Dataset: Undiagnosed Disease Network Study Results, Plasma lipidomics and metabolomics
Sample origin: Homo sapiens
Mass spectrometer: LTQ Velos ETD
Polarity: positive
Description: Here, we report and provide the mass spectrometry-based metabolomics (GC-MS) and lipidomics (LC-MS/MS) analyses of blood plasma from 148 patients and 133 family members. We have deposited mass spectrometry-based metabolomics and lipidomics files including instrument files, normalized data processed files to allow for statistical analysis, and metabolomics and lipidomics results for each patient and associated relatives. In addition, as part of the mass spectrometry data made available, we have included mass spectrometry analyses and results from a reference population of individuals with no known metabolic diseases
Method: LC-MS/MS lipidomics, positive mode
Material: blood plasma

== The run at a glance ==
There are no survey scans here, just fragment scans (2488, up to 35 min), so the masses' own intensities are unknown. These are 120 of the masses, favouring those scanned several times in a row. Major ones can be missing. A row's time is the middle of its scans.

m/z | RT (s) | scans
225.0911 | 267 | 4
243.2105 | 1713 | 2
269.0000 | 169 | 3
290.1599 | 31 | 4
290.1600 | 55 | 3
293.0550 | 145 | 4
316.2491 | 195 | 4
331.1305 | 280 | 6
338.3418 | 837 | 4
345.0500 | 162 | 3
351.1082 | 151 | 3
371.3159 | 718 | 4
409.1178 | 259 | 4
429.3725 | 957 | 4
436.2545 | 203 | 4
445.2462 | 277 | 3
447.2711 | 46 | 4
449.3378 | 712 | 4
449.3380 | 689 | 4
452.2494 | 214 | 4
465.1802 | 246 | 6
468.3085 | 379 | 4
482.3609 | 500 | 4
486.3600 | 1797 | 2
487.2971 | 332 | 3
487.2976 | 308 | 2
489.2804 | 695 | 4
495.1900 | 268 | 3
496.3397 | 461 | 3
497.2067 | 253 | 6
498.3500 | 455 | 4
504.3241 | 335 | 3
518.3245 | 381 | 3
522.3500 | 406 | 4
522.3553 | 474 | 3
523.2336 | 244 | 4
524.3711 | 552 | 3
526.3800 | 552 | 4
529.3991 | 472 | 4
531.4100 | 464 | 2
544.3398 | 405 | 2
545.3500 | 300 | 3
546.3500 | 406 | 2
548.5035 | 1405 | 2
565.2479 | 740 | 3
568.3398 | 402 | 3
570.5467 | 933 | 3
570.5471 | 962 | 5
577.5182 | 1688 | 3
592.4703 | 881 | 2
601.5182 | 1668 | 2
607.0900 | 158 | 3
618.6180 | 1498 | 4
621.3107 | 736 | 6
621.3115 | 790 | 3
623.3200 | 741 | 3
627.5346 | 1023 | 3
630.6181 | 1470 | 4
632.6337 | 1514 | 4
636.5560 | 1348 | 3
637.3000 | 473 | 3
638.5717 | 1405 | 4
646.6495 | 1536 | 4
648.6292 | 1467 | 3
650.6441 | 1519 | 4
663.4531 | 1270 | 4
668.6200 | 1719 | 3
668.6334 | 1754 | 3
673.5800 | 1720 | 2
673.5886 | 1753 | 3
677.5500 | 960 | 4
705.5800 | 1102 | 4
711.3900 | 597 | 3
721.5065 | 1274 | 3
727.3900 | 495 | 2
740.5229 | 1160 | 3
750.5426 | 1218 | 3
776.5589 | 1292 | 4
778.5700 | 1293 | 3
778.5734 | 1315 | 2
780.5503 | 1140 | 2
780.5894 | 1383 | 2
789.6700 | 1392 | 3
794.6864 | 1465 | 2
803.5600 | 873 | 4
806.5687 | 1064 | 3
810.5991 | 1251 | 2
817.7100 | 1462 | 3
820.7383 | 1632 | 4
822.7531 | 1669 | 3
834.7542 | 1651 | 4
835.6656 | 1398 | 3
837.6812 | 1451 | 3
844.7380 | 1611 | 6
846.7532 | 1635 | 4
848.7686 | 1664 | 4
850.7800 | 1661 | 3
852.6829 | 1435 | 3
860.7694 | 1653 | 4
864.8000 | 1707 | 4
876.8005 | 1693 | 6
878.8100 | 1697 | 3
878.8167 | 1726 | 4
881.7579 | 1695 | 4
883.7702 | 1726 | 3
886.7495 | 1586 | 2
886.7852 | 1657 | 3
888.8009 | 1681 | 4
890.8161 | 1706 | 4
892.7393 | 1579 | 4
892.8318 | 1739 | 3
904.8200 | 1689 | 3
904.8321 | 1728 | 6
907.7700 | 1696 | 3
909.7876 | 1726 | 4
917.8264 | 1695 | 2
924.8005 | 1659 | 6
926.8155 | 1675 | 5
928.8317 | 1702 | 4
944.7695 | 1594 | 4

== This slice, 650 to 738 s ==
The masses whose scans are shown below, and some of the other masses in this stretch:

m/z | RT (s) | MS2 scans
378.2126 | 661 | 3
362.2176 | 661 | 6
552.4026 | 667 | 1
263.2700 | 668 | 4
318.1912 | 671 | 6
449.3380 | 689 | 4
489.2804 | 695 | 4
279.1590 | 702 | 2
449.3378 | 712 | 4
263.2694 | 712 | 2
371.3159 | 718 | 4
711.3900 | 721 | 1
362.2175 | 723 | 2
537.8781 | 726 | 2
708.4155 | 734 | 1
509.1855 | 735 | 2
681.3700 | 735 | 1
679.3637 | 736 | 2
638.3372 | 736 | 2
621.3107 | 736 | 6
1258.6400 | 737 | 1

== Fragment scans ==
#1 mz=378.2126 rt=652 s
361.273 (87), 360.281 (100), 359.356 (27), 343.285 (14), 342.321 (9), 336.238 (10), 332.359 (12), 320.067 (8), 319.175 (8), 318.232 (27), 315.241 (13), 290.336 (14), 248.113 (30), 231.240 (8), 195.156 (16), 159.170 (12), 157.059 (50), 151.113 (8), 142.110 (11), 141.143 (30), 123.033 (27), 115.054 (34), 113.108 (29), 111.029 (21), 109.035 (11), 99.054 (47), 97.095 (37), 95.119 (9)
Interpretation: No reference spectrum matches. Formula: undetermined. Low-mass fragments fit 115.054 C9H7+, 113.108 C6H13N2+.

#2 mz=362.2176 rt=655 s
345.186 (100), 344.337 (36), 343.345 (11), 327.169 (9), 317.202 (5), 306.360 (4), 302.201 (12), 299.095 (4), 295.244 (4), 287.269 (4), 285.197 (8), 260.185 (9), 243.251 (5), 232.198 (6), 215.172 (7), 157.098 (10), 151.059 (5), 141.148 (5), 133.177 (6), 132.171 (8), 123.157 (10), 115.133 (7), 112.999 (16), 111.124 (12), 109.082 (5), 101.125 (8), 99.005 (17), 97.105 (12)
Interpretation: The ion is C17H32NO7+. A better scan would help confirm this.

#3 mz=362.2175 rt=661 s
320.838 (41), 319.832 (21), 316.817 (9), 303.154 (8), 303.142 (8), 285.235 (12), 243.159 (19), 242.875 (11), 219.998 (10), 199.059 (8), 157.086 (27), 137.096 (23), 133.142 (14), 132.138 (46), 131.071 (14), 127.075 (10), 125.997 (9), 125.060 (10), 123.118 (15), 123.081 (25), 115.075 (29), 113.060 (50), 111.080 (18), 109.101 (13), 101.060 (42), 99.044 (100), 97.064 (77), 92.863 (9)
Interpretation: The ion is C17H32NO7+. A better scan would help confirm this. Confidence 0.95.
Peak formulas, by exact mass: 243.159 C13H23O4+; 199.059 C9H11O5+; 157.086 C8H13O3+; 137.096 C9H13O+; 131.071 C6H11O3+; 127.075 C7H11O2+; 125.060 C7H9O2+; 123.081 C8H11O+; 115.075 C6H11O2+; 113.060 C6H9O2+; 111.080 C7H11O+; 109.101 C8H13+; 101.060 C5H9O2+; 99.044 C5H7O2+; 97.064 C6H9O+

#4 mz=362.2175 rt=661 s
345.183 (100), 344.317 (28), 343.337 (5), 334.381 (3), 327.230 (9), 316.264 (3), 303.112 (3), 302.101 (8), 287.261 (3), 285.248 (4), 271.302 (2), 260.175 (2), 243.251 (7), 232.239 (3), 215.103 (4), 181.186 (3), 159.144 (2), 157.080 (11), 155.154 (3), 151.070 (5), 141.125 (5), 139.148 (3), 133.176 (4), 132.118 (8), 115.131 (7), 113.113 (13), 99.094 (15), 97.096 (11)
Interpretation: The ion is C17H32NO7+. A better scan would help confirm this.

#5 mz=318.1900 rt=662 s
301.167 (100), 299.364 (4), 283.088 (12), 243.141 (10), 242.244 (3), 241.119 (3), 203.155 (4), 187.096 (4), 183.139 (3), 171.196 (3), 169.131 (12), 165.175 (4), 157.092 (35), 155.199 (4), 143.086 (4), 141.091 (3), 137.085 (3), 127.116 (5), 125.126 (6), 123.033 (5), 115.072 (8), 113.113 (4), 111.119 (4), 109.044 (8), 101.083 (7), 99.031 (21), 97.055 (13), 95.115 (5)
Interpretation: Tentative composition C15H28NO6+. A better scan would help confirm this.

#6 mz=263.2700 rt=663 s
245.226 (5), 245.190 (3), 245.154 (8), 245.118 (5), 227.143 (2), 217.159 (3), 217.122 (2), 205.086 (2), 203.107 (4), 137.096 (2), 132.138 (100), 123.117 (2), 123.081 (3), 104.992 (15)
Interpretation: Tentative composition C14H35N2O2+. Confidence 0.74.
Peak formulas, by exact mass: 132.138 C7H18NO+

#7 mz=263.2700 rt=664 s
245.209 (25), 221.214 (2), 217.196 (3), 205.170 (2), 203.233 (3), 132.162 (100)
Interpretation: Tentative composition C14H35N2O2+. A better scan would help confirm this. Much of the strong signal is not assigned to this ion.

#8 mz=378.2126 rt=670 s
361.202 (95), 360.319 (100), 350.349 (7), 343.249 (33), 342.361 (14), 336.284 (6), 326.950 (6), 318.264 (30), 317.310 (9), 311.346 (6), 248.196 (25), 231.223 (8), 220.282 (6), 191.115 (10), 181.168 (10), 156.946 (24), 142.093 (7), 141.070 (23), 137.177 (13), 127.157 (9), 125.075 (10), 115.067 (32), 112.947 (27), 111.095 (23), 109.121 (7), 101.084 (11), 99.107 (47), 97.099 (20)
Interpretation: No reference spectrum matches. Formula: undetermined. Low-mass fragments fit 141.070 C11H9+.

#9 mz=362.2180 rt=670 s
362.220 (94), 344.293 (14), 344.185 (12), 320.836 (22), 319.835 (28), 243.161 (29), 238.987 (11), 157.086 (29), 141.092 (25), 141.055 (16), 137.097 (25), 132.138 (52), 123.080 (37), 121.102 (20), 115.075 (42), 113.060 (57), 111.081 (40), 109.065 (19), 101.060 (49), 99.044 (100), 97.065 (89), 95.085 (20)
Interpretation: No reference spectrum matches. Candidate ion formulas, none certain: C18H36NO2S2+, score 0.25; C17H32NO7+, score 0.21. Low-mass fragments fit 157.086 C8H13O3+, 141.055 C7H9O3+, 132.138 C7H18NO+, 121.102 C9H13+, 115.075 C6H11O2+, 113.060 C6H9O2+, 111.081 C7H11O+, 109.065 C7H9O+, 101.060 C5H9O2+, 99.044 C5H7O2+, 97.065 C6H9O+, 95.085 C7H11+.

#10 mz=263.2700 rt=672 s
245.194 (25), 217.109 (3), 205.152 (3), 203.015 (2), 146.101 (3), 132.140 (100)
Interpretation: Tentative composition C14H35N2O2+. A better scan would help confirm this. Much of the strong signal is not assigned to this ion.

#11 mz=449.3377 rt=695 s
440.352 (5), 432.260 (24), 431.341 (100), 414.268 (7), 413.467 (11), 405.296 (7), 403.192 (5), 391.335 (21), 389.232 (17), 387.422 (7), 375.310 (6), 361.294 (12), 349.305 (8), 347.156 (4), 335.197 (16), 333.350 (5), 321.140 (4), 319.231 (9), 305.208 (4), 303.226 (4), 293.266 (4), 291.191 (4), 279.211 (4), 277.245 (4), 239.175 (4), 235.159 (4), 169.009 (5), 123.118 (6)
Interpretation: Tentative composition C26H45N2O4+. A better scan would help confirm this.

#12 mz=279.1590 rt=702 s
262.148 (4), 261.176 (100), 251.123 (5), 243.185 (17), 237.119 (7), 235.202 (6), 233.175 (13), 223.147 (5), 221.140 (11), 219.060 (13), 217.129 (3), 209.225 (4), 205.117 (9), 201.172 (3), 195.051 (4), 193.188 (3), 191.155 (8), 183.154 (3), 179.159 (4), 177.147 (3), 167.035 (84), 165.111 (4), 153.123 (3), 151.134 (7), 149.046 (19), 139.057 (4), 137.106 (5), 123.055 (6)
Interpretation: The ion is C16H23O4+. A better scan would help confirm this.

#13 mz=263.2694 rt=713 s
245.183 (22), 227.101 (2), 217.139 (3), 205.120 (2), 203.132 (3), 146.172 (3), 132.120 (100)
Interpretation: Tentative composition C14H35N2O2+. A better scan would help confirm this. Much of the strong signal is not assigned to this ion.

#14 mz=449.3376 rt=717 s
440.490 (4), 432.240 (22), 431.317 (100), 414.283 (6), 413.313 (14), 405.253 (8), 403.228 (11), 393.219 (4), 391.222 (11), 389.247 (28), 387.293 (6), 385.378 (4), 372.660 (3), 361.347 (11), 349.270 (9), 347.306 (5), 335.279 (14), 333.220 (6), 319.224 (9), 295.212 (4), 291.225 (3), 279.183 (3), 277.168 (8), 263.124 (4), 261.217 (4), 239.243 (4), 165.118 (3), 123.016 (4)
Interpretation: Tentative composition C26H45N2O4+. A better scan would help confirm this.

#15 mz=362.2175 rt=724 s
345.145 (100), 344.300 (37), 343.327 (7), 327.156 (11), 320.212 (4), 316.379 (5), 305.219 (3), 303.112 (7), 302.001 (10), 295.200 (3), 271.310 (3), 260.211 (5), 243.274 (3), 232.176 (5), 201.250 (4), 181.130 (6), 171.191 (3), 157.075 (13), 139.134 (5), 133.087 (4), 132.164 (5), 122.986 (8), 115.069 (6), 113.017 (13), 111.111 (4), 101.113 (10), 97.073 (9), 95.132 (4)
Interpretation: The ion is C17H32NO7+. A better scan would help confirm this.

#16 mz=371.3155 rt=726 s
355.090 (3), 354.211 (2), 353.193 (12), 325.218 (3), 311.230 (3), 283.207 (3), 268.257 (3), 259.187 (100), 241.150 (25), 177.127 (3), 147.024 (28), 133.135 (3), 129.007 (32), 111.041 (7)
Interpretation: Tentative composition C22H43O4+. Much of the strong signal is not assigned to this ion.

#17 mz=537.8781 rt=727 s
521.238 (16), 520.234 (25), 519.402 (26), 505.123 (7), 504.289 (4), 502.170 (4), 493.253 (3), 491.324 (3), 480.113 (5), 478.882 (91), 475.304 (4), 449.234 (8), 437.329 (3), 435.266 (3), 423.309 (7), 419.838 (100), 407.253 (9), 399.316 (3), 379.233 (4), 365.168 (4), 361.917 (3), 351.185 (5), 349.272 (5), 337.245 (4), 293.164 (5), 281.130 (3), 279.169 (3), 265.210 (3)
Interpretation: Likely inorganic or metal-containing ion. A better scan would help confirm this. Confidence 0.78.

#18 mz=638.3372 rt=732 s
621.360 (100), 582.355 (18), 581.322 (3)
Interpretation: Tentative composition C33H54NO7P2+. This ion alone may not settle the call. Much of the strong signal is not assigned to this ion.

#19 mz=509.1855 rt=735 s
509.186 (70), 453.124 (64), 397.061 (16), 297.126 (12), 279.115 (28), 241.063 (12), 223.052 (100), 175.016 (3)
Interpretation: Likely metal adduct ion. Confidence 0.66.

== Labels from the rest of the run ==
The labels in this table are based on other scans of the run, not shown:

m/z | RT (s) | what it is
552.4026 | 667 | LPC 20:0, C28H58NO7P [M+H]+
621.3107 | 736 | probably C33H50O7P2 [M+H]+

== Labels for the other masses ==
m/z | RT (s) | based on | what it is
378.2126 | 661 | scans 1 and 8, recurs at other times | not assigned (perhaps background, or a peak's tail)
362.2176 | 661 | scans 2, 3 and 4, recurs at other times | probably C17H32NO7+ (perhaps background, or a peak's tail)
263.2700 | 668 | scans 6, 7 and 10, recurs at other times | tentatively C14H35N2O2+ (perhaps background, or a peak's tail)
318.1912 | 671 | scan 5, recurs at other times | tentatively C15H28NO6+ (perhaps background, or a peak's tail)
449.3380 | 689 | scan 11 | tentatively C26H45N2O4+
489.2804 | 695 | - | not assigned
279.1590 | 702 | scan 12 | probably C16H23O4+
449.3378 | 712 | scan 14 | tentatively C26H45N2O4+
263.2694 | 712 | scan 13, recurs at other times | tentatively C14H35N2O2+ (the spectrum may be mixed) (perhaps background, or a peak's tail)
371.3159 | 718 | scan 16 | tentatively C22H43O4+ (the spectrum may be mixed)
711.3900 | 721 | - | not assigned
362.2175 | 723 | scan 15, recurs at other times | probably C17H32NO7+ (perhaps background, or a peak's tail)
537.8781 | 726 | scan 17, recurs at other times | probably an inorganic or metal-containing ion (perhaps background, or a peak's tail)
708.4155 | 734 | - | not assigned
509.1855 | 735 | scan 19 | probably a metal adduct ion
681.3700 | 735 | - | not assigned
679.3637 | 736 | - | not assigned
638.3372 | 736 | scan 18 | tentatively C33H54NO7P2+ (the spectrum may be mixed)
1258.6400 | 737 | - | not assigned